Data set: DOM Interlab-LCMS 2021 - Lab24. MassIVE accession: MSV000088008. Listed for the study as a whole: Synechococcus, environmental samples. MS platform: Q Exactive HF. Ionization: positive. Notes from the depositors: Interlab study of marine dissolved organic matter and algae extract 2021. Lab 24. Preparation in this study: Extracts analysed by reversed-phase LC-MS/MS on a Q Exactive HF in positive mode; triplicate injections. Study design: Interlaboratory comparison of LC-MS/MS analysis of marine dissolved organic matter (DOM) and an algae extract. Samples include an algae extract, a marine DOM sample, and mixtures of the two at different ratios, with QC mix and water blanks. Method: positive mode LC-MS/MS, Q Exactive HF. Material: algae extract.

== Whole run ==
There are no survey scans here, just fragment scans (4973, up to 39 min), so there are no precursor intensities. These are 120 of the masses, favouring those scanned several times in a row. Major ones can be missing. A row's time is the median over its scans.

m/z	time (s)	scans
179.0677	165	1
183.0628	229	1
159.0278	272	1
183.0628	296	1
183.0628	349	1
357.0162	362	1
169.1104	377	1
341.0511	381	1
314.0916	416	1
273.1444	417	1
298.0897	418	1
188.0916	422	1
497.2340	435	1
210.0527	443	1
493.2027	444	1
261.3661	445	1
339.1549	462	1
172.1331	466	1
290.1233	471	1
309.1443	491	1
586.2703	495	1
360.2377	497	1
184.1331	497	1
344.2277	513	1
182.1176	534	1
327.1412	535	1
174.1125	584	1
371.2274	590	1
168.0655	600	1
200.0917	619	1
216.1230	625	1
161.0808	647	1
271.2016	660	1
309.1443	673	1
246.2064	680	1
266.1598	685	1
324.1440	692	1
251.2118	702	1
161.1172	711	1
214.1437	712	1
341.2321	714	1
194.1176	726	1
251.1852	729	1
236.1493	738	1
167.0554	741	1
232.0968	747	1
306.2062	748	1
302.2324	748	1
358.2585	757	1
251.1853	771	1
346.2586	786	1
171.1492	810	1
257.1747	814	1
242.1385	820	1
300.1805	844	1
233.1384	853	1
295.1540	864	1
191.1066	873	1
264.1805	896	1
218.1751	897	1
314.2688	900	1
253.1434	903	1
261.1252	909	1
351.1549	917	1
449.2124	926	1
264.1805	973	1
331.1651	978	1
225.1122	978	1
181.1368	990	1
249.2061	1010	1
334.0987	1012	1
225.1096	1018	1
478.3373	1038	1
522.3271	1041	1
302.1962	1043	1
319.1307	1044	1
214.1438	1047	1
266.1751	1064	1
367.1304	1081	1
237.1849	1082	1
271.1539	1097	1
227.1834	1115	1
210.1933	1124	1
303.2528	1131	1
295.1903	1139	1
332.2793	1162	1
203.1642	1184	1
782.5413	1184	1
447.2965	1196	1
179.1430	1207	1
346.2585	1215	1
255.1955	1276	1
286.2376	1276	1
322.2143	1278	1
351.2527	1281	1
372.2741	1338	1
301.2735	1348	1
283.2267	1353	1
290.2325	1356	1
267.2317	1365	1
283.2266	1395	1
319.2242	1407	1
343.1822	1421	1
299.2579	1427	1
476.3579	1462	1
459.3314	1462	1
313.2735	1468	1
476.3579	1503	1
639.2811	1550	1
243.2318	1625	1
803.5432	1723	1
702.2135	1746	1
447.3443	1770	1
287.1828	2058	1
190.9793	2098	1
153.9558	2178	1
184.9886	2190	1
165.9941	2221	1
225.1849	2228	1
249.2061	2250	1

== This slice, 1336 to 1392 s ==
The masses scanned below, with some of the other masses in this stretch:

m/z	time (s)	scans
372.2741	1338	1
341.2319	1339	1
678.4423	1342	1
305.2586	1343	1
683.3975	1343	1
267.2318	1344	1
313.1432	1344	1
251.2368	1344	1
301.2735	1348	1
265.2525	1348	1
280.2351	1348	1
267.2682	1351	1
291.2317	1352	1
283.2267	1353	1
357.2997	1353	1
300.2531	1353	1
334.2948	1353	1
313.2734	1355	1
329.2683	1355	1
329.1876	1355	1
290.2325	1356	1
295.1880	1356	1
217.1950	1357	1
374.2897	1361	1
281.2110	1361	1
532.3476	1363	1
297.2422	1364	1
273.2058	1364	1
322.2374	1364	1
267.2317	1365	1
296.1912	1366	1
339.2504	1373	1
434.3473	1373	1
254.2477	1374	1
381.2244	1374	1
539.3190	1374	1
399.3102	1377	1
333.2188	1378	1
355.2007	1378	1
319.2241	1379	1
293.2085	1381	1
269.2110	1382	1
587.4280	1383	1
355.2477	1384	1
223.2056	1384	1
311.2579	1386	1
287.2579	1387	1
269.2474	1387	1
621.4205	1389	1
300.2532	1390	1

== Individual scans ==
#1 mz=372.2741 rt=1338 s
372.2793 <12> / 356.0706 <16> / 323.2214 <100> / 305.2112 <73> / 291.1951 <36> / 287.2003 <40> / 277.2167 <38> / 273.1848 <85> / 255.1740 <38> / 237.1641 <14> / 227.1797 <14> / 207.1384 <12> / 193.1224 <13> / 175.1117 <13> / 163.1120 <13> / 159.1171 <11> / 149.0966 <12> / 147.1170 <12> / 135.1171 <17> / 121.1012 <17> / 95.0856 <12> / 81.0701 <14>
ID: Ion C20H38NO5+, likely [M+NH4]+ of C20H34O5; structure open. Estimated probability 0.98.
Peak formulas, by exact mass:
  81.0701: C6H9+
  95.0856: C7H11+
  135.1171: C10H15+
  147.1170: C11H15+
  149.0966: C10H13O+
  159.1171: C12H15+
  163.1120: C11H15O+
  175.1117: C12H15O+
  193.1224: C12H17O2+
  227.1797: C17H23+
  255.1740: C18H23O+
  273.1848: C18H25O2+
  277.2167: C18H29O2+
  287.2003: C19H27O2+
  291.1951: C18H27O3+
  305.2112: C19H29O3+
  323.2214: C19H31O4+

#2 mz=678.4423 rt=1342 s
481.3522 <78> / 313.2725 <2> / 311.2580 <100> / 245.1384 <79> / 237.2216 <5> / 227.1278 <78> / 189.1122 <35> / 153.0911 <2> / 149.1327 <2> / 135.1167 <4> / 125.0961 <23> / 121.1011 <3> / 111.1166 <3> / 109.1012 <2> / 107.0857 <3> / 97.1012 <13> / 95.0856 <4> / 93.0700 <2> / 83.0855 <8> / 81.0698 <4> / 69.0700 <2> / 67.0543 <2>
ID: Ion C34H64NO12+, likely [M+NH4]+ of C34H60O12; structure open. Estimated probability 0.96.
Peak formulas, by exact mass:
  81.0698: C6H9+
  83.0855: C6H11+
  97.1012: C7H13+
  125.0961: C8H13O+
  189.1122: C9H17O4+
  227.1278: C12H19O4+
  237.2216: C16H29O+
  245.1384: C12H21O5+
  311.2580: C19H35O3+
  481.3522: C28H49O6+

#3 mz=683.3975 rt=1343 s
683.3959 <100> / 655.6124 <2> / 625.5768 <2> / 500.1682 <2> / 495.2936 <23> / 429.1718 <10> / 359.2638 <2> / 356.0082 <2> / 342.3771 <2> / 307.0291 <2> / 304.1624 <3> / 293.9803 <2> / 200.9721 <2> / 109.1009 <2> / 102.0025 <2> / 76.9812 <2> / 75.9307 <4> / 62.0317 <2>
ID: Appears at about the same time as scan 2, and the two masses fit one molecule, C34H60O12, as [M+NH4]+ there and [M+Na]+ here. That would make the ion C34H60NaO12+.
Peak formulas, by exact mass:
  109.1009: C8H13+
  307.0291: C10H11O11+
  495.2936: C25H44NaO8+
  683.3959: C34H60NaO12+ (precursor)

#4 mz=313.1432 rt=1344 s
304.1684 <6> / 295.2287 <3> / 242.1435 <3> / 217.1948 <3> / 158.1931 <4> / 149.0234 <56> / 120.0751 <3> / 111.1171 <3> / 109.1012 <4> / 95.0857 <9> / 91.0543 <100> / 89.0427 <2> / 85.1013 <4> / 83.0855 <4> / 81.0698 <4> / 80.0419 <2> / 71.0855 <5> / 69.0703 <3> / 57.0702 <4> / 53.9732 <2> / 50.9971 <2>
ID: [M+H]+ of C19H20O4: Benzyl butyl phthalate, CCCCOC(=O)c1ccccc1C(=O)OCc1ccccc1, or an isomer much like it. Estimated probability 0.91.
Peak formulas, by exact mass:
  71.0855: C5H11+
  85.1013: C6H13+
  91.0543: C7H7+
  95.0857: C7H11+
  109.1012: C8H13+
  149.0234: C8H5O3+

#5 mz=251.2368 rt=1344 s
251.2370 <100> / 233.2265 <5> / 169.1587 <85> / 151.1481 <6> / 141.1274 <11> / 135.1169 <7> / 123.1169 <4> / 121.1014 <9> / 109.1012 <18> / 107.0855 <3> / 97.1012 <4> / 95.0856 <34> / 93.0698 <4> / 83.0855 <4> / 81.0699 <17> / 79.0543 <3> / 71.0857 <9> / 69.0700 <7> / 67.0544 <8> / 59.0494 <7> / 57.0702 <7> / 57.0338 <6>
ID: Composition C17H31O+; not identified further. Estimated probability 1.00. Class: Organooxygen compounds.
Peak formulas, by exact mass:
  57.0338: C3H5O+
  57.0702: C4H9+
  59.0494: C3H7O+
  67.0544: C5H7+
  69.0700: C5H9+
  71.0857: C5H11+
  81.0699: C6H9+
  83.0855: C6H11+
  93.0698: C7H9+
  95.0856: C7H11+
  97.1012: C7H13+
  107.0855: C8H11+
  109.1012: C8H13+
  123.1169: C9H15+
  135.1169: C10H15+
  141.1274: C9H17O+
  151.1481: C11H19+
  169.1587: C11H21O+ (C6H10 lost)
  233.2265: C17H29+ (H2O lost)
  251.2370: C17H31O+ (precursor)

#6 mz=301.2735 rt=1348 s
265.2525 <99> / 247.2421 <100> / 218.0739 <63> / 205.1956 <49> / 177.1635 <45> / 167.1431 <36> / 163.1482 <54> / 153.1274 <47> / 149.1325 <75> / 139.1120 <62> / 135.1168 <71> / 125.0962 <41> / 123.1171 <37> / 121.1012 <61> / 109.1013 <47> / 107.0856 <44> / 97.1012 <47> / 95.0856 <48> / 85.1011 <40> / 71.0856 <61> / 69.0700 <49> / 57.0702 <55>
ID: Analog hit: 16-hydroxypalmitic acid | O=C(O)CCCCCCCCCCCCCCCO | [M+H]+ | delta +28.0313 | +C2H4. Likely C18H36O3, observed as [M+H]+. Suggests C2H4 more (chain two carbons longer, or two methyls). The formula is firmer than the structure.
Peak formulas, by exact mass:
  57.0702: C4H9+
  69.0700: C5H9+
  71.0856: C5H11+
  85.1011: C6H13+
  95.0856: C7H11+
  97.1012: C7H13+
  107.0856: C8H11+
  109.1013: C8H13+
  123.1171: C9H15+
  125.0962: C8H13O+
  135.1168: C10H15+
  139.1120: C9H15O+
  149.1325: C11H17+
  153.1274: C10H17O+
  163.1482: C12H19+
  205.1956: C15H25+
  247.2421: C18H31+ (3 H2O lost)
  265.2525: C18H33O+ (2 H2O lost)

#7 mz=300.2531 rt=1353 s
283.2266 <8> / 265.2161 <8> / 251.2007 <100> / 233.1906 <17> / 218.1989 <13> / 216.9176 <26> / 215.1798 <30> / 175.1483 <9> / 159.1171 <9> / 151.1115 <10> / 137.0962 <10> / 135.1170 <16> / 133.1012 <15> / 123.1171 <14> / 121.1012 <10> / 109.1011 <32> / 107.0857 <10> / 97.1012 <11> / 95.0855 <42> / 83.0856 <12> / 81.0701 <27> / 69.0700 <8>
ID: A weak lead: FA 16:2;O methyl ester, C17H30O3, [M+NH4]+. Estimated probability 0.63.
Peak formulas, by exact mass:
  69.0700: C5H9+
  81.0701: C6H9+
  83.0856: C6H11+
  95.0855: C7H11+
  97.1012: C7H13+
  107.0857: C8H11+
  109.1011: C8H13+
  123.1171: C9H15+
  133.1012: C10H13+
  135.1170: C10H15+
  137.0962: C9H13O+
  151.1115: C10H15O+
  159.1171: C12H15+
  215.1798: C16H23+
  233.1906: C16H25O+
  251.2007: C16H27O2+
  265.2161: C17H29O2+ (H2O + NH3 lost)
  283.2266: C17H31O3+ (NH3 lost)

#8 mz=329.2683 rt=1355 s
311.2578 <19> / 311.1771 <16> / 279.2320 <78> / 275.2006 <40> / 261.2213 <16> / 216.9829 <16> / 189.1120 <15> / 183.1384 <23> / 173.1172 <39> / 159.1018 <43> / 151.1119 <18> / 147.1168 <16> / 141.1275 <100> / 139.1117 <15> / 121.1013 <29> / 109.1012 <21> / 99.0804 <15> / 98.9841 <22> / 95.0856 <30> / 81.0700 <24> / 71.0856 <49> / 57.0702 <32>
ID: Ion C19H37O4+, likely [M+H]+ of C19H36O4; structure open. Estimated probability 0.96.
Peak formulas, by exact mass:
  57.0702: C4H9+
  71.0856: C5H11+
  81.0700: C6H9+
  95.0856: C7H11+
  99.0804: C6H11O+
  109.1012: C8H13+
  139.1117: C9H15O+
  141.1275: C9H17O+
  147.1168: C11H15+
  151.1119: C10H15O+
  159.1018: C8H15O3+
  173.1172: C9H17O3+
  183.1384: C11H19O2+
  189.1120: C9H17O4+
  261.2213: C18H29O+
  279.2320: C18H31O2+
  311.2578: C19H35O3+ (H2O lost)

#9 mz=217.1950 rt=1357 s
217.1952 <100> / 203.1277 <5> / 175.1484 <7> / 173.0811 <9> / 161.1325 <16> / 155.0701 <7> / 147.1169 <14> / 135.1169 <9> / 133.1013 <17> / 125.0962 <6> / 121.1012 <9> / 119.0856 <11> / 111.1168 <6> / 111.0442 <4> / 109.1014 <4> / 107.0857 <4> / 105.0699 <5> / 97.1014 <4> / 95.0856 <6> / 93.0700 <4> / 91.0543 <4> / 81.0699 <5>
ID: Composition C16H25+; not identified further. Estimated probability 1.00.
Peak formulas, by exact mass:
  81.0699: C6H9+
  91.0543: C7H7+
  93.0700: C7H9+
  95.0856: C7H11+
  97.1014: C7H13+
  105.0699: C8H9+
  107.0857: C8H11+
  109.1014: C8H13+
  111.1168: C8H15+
  119.0856: C9H11+ (C7H14 lost)
  133.1013: C10H13+ (C6H12 lost)
  135.1169: C10H15+ (C6H10 lost)
  147.1169: C11H15+ (C5H10 lost)
  161.1325: C12H17+ (C4H8 lost)
  175.1484: C13H19+ (C3H6 lost)
  217.1952: C16H25+ (precursor)

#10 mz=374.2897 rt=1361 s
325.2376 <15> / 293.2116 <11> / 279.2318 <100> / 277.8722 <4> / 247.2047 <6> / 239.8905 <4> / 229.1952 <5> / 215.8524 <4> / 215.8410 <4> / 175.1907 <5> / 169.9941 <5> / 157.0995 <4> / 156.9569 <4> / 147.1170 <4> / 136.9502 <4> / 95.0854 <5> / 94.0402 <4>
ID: Best ion formula, uncertain: C20H40NO5+. Estimated probability 0.51.
Peak formulas, by exact mass:
  95.0854: C7H11+
  147.1170: C11H15+
  229.1952: C17H25+
  279.2318: C18H31O2+
  293.2116: C18H29O3+
  325.2376: C19H33O4+

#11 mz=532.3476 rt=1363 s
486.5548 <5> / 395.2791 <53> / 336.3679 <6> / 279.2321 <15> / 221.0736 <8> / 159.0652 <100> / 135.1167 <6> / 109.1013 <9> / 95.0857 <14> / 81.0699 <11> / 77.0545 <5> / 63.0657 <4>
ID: Ion C27H50NO9+, likely [M+NH4]+ of C27H46O9; structure open. Estimated probability 0.96.
Peak formulas, by exact mass:
  81.0699: C6H9+
  95.0857: C7H11+
  109.1013: C8H13+
  135.1167: C10H15+
  159.0652: C7H11O4+
  279.2321: C18H31O2+
  395.2791: C23H39O5+

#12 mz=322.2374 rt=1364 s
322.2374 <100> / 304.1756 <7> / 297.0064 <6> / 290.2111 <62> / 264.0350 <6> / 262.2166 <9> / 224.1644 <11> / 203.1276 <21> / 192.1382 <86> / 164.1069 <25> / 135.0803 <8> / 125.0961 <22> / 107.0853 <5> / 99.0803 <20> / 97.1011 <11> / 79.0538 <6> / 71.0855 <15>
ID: Ion C19H32NO3+, likely [M+H]+ of C19H31NO3; structure open. Estimated probability 0.98.
Peak formulas, by exact mass:
  71.0855: C5H11+
  79.0538: C6H7+
  97.1011: C7H13+
  99.0803: C6H11O+
  107.0853: C8H11+
  125.0961: C8H13O+
  135.0803: C9H11O+
  164.1069: C10H14NO+
  192.1382: C12H18NO+
  224.1644: C13H22NO2+ (C6H10O lost)
  262.2166: C17H28NO+ (C2H4O2 lost)
  290.2111: C18H28NO2+ (CH4O lost)
  322.2374: C19H32NO3+ (precursor)

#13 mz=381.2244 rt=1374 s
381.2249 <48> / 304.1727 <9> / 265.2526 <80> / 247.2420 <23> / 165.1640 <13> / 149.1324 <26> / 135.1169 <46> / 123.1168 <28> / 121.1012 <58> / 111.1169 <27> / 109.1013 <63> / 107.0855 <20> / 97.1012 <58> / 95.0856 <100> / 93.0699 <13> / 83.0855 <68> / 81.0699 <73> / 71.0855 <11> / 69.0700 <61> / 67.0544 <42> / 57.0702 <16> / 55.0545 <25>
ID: Fragments with one fitting formula: 165.1640 C12H21+, 149.1324 C11H17+, 135.1169 C10H15+, 123.1168 C9H15+, 111.1169 C8H15+, 109.1013 C8H13+, 107.0855 C8H11+, 97.1012 C7H13+, 95.0856 C7H11+, 93.0699 C7H9+, 83.0855 C6H11+, 81.0699 C6H9+, 71.0855 C5H11+, 69.0700 C5H9+, 67.0544 C5H7+, 57.0702 C4H9+, 55.0545 C4H7+. Ranked ion formulas (unconfirmed): C19H34NaO6+ 0.11. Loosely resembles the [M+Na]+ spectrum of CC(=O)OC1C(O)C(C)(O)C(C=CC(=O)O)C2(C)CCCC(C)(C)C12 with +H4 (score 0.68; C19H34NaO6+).

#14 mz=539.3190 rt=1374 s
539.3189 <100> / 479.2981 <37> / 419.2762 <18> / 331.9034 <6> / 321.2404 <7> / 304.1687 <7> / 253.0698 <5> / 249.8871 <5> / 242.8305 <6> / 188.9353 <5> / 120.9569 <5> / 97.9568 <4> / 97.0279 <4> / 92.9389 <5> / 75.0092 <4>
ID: Ion C27H48NaO9+, likely [M+Na]+ of C27H48O9; structure open. Estimated probability 0.99.
Peak formulas, by exact mass:
  97.0279: C5H5O2+
  321.2404: C18H34NaO3+
  419.2762: C23H40NaO5+
  479.2981: C25H44NaO7+ (C2H4O2 lost)
  539.3189: C27H48NaO9+ (precursor)

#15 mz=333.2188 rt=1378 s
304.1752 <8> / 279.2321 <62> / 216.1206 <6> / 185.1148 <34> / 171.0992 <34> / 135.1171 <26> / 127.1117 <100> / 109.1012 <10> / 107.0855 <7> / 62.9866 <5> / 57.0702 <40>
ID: Fragments with one fitting formula: 135.1171 C10H15+, 127.1117 C8H15O+, 109.1012 C8H13+, 107.0855 C8H11+, 57.0702 C4H9+.

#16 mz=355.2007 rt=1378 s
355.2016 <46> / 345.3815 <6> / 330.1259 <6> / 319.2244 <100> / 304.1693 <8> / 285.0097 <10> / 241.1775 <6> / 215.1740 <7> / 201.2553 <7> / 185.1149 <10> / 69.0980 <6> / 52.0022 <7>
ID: Neutral losses: HCl to 319.2244.

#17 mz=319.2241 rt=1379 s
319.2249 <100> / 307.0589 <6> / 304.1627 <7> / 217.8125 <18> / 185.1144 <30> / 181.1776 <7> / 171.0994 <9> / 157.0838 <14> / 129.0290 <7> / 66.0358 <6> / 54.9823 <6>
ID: Best ion formula, uncertain: C18H32NaO3+. Another ion of the same compound would help confirm this.

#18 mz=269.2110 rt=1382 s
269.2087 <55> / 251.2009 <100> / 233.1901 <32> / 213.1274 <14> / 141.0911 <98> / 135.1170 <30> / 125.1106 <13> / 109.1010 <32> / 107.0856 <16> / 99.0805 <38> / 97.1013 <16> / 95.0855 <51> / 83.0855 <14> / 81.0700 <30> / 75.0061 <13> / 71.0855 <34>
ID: Composition C16H29O3+; not identified further. Estimated probability 0.98.
Peak formulas, by exact mass:
  71.0855: C5H11+
  81.0700: C6H9+
  83.0855: C6H11+
  95.0855: C7H11+
  97.1013: C7H13+
  99.0805: C6H11O+
  107.0856: C8H11+
  109.1010: C8H13+
  135.1170: C10H15+
  141.0911: C8H13O2+
  233.1901: C16H25O+ (2 H2O lost)
  251.2009: C16H27O2+ (H2O lost)
  269.2087: C16H29O3+ (precursor)

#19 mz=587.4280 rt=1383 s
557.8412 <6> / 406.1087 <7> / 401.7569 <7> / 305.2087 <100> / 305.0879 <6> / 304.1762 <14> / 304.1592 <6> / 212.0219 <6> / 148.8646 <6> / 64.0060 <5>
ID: Best ion formula, uncertain: C34H60NaO6+. Another ion of the same compound would help confirm this. Estimated probability 0.74.
Peak formulas, by exact mass:
  305.2087: C17H30NaO3+

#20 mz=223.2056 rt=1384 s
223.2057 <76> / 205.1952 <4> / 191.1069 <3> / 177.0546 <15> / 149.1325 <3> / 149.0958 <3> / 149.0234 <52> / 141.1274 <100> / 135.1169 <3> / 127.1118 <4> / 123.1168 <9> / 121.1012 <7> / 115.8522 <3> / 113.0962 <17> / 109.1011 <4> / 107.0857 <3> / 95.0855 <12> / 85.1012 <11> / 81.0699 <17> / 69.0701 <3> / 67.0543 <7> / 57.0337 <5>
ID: Ion C15H27O+, likely [M+H]+ of C15H26O; structure open. Estimated probability 0.87.
Structure candidates for C15H26O [M+H]+, most likely first:
  CCCCCCC(=O)C=CC1CCCCC1 (in silico), p=7%
  pentadeca-12,14-dien-7-one, C=CC=CCCCCC(=O)CCCCCC, p=4%
  none of these, p=89%
Peak formulas, by exact mass:
  57.0337: C3H5O+
  67.0543: C5H7+
  81.0699: C6H9+
  85.1012: C6H13+
  95.0855: C7H11+
  113.0962: C7H13O+
  123.1168: C9H15+
  141.1274: C9H17O+ (C6H10 lost)
  205.1952: C15H25+ (H2O lost)
  223.2057: C15H27O+ (precursor)

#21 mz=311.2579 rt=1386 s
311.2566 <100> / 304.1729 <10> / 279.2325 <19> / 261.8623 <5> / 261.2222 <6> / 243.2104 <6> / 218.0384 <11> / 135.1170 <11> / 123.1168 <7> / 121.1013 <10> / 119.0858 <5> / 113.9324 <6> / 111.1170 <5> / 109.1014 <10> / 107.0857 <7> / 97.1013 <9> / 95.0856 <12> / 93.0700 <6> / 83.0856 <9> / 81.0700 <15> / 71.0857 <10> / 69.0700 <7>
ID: Composition C19H35O3+; not identified further. Estimated probability 1.00.
Peak formulas, by exact mass:
  69.0700: C5H9+
  71.0857: C5H11+
  81.0700: C6H9+
  83.0856: C6H11+
  93.0700: C7H9+
  95.0856: C7H11+
  97.1013: C7H13+
  107.0857: C8H11+
  109.1014: C8H13+
  111.1170: C8H15+
  119.0858: C9H11+
  123.1168: C9H15+
  135.1170: C10H15+
  243.2104: C18H27+
  261.2222: C18H29O+
  279.2325: C18H31O2+ (CH4O lost)
  311.2566: C19H35O3+ (precursor)

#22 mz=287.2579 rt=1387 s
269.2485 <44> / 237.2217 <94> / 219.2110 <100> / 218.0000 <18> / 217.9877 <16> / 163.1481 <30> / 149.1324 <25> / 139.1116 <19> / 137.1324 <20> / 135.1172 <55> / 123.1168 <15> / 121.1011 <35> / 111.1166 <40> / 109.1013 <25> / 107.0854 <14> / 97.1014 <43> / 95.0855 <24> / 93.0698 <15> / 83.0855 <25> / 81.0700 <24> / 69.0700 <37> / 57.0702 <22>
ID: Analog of Methyl 12-hydroxyoctadecanoate (CCCCCCC(O)CCCCCCCCCCC(=O)OC); mass difference -28.0313, -C2H4. Formula C17H34O3, [M+H]+. Reads as C2H4 fewer (chain two carbons shorter). The formula is firmer than the structure.
Peak formulas, by exact mass:
  57.0702: C4H9+
  69.0700: C5H9+
  81.0700: C6H9+
  83.0855: C6H11+
  93.0698: C7H9+
  95.0855: C7H11+
  97.1014: C7H13+
  107.0854: C8H11+
  109.1013: C8H13+
  111.1166: C8H15+
  123.1168: C9H15+
  135.1172: C10H15+
  137.1324: C10H17+
  139.1116: C9H15O+
  149.1324: C11H17+
  219.2110: C16H27+
  237.2217: C16H29O+
  269.2485: C17H33O2+ (H2O lost)

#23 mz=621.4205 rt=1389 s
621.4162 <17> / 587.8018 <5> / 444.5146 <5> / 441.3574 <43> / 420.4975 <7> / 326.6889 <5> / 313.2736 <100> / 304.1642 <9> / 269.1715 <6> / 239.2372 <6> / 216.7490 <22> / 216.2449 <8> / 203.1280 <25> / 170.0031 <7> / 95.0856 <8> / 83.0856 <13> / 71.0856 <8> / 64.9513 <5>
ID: Neutral losses: C6H12O6 to 441.3574. Ranked ion formulas (unconfirmed): C32H61O11+ 0.55. The first would be C32H60O11 as [M+H]+. Assuming C32H61O11+: assigned ions: 441.3574 C26H49O5+, 313.2736 C19H37O3+, 239.2372 C16H31O+, 203.1280 C10H19O4+, 95.0856 C7H11+, 83.0856 C6H11+, 71.0856 C5H11+.

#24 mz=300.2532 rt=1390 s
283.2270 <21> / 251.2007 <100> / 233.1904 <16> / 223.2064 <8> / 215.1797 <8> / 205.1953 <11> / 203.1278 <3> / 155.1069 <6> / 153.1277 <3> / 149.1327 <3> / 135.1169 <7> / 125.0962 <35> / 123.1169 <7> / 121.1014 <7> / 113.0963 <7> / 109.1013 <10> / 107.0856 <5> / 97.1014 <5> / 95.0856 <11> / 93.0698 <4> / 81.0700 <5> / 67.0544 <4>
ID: Composition C17H34NO3+; not identified further. Estimated probability 1.00.
Peak formulas, by exact mass:
  81.0700: C6H9+
  93.0698: C7H9+
  95.0856: C7H11+
  97.1014: C7H13+
  107.0856: C8H11+
  109.1013: C8H13+
  113.0963: C7H13O+
  123.1169: C9H15+
  125.0962: C8H13O+
  135.1169: C10H15+
  155.1069: C9H15O2+
  205.1953: C15H25+
  215.1797: C16H23+
  223.2064: C15H27O+ (C2H7NO2 lost)
  233.1904: C16H25O+
  251.2007: C16H27O2+
  283.2270: C17H31O3+ (NH3 lost)

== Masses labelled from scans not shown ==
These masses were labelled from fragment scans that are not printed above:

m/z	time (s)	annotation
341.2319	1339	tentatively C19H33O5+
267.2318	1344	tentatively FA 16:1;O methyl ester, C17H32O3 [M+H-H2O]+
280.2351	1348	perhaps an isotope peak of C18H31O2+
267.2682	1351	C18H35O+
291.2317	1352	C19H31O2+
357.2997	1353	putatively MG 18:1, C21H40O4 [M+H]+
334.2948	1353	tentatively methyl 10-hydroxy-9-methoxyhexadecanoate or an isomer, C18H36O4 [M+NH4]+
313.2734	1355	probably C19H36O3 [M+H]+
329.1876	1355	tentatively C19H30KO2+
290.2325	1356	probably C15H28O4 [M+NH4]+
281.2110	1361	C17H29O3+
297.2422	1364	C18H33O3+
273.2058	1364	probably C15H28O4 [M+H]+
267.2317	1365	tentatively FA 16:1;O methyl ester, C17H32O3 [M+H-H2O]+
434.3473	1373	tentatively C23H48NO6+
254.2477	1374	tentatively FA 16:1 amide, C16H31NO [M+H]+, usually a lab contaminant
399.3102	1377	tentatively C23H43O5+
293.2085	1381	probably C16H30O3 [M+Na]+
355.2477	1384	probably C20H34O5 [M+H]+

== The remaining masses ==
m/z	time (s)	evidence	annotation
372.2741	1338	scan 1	probably C20H34O5 [M+NH4]+
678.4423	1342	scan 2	probably C34H60O12 [M+NH4]+
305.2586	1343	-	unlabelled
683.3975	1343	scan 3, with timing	probably [M+Na]+ of the molecule that gives 678.4423 (C34H60O12)
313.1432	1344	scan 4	Benzyl butyl phthalate or an isomer, C19H20O4 [M+H]+, usually a lab contaminant
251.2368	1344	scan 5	C17H31O+
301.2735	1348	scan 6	probably C18H36O3 [M+H]+
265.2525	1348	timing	probably [M+H-2H2O]+ of the molecule that gives 301.2735 (C18H36O3)
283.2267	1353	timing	probably [M+H]+ of the molecule that gives 300.2531 (tentatively FA 16:2;O methyl ester)
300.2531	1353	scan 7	tentatively FA 16:2;O methyl ester, C17H30O3 [M+NH4]+
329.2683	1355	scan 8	probably C19H36O4 [M+H]+
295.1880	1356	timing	probably [M+Na]+ of the molecule that gives 290.2325 (C15H28O4)
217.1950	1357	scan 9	C16H25+
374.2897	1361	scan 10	tentatively C20H40NO5+
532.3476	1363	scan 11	probably C27H46O9 [M+NH4]+
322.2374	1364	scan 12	probably C19H31NO3 [M+H]+
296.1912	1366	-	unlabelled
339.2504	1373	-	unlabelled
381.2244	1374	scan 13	unlabelled
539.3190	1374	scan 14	probably C27H48O9 [M+Na]+
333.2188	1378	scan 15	unlabelled
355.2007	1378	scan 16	unlabelled
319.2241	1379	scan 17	tentatively C18H32NaO3+
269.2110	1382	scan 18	C16H29O3+
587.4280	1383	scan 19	tentatively C34H60NaO6+
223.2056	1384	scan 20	probably C15H26O [M+H]+
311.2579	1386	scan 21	C19H35O3+
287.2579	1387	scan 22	probably C17H34O3 [M+H]+
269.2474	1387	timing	probably [M+H-H2O]+ of the molecule that gives 287.2579 (C17H34O3)
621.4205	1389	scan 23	unlabelled
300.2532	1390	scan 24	C17H34NO3+

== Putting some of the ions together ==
- At 1342 s, 2 masses probably come from one molecule, C34H60O12: 678.4423 [M+NH4]+ and 683.3975 [M+Na]+.
- At 1348 s, 2 masses probably come from one molecule, C18H36O3: 301.2735 [M+H]+ and 265.2525 [M+H-2H2O]+.
- At 1353 s, 2 masses probably come from one molecule, tentatively FA 16:2;O methyl ester (C17H30O3): 300.2531 [M+NH4]+ and 283.2267 [M+H]+.
- At 1356 s, 2 masses probably come from one molecule, C15H28O4: 290.2325 [M+NH4]+ and 295.1880 [M+Na]+.
- At 1387 s, 2 masses probably come from one molecule, C17H34O3: 287.2579 [M+H]+ and 269.2474 [M+H-H2O]+.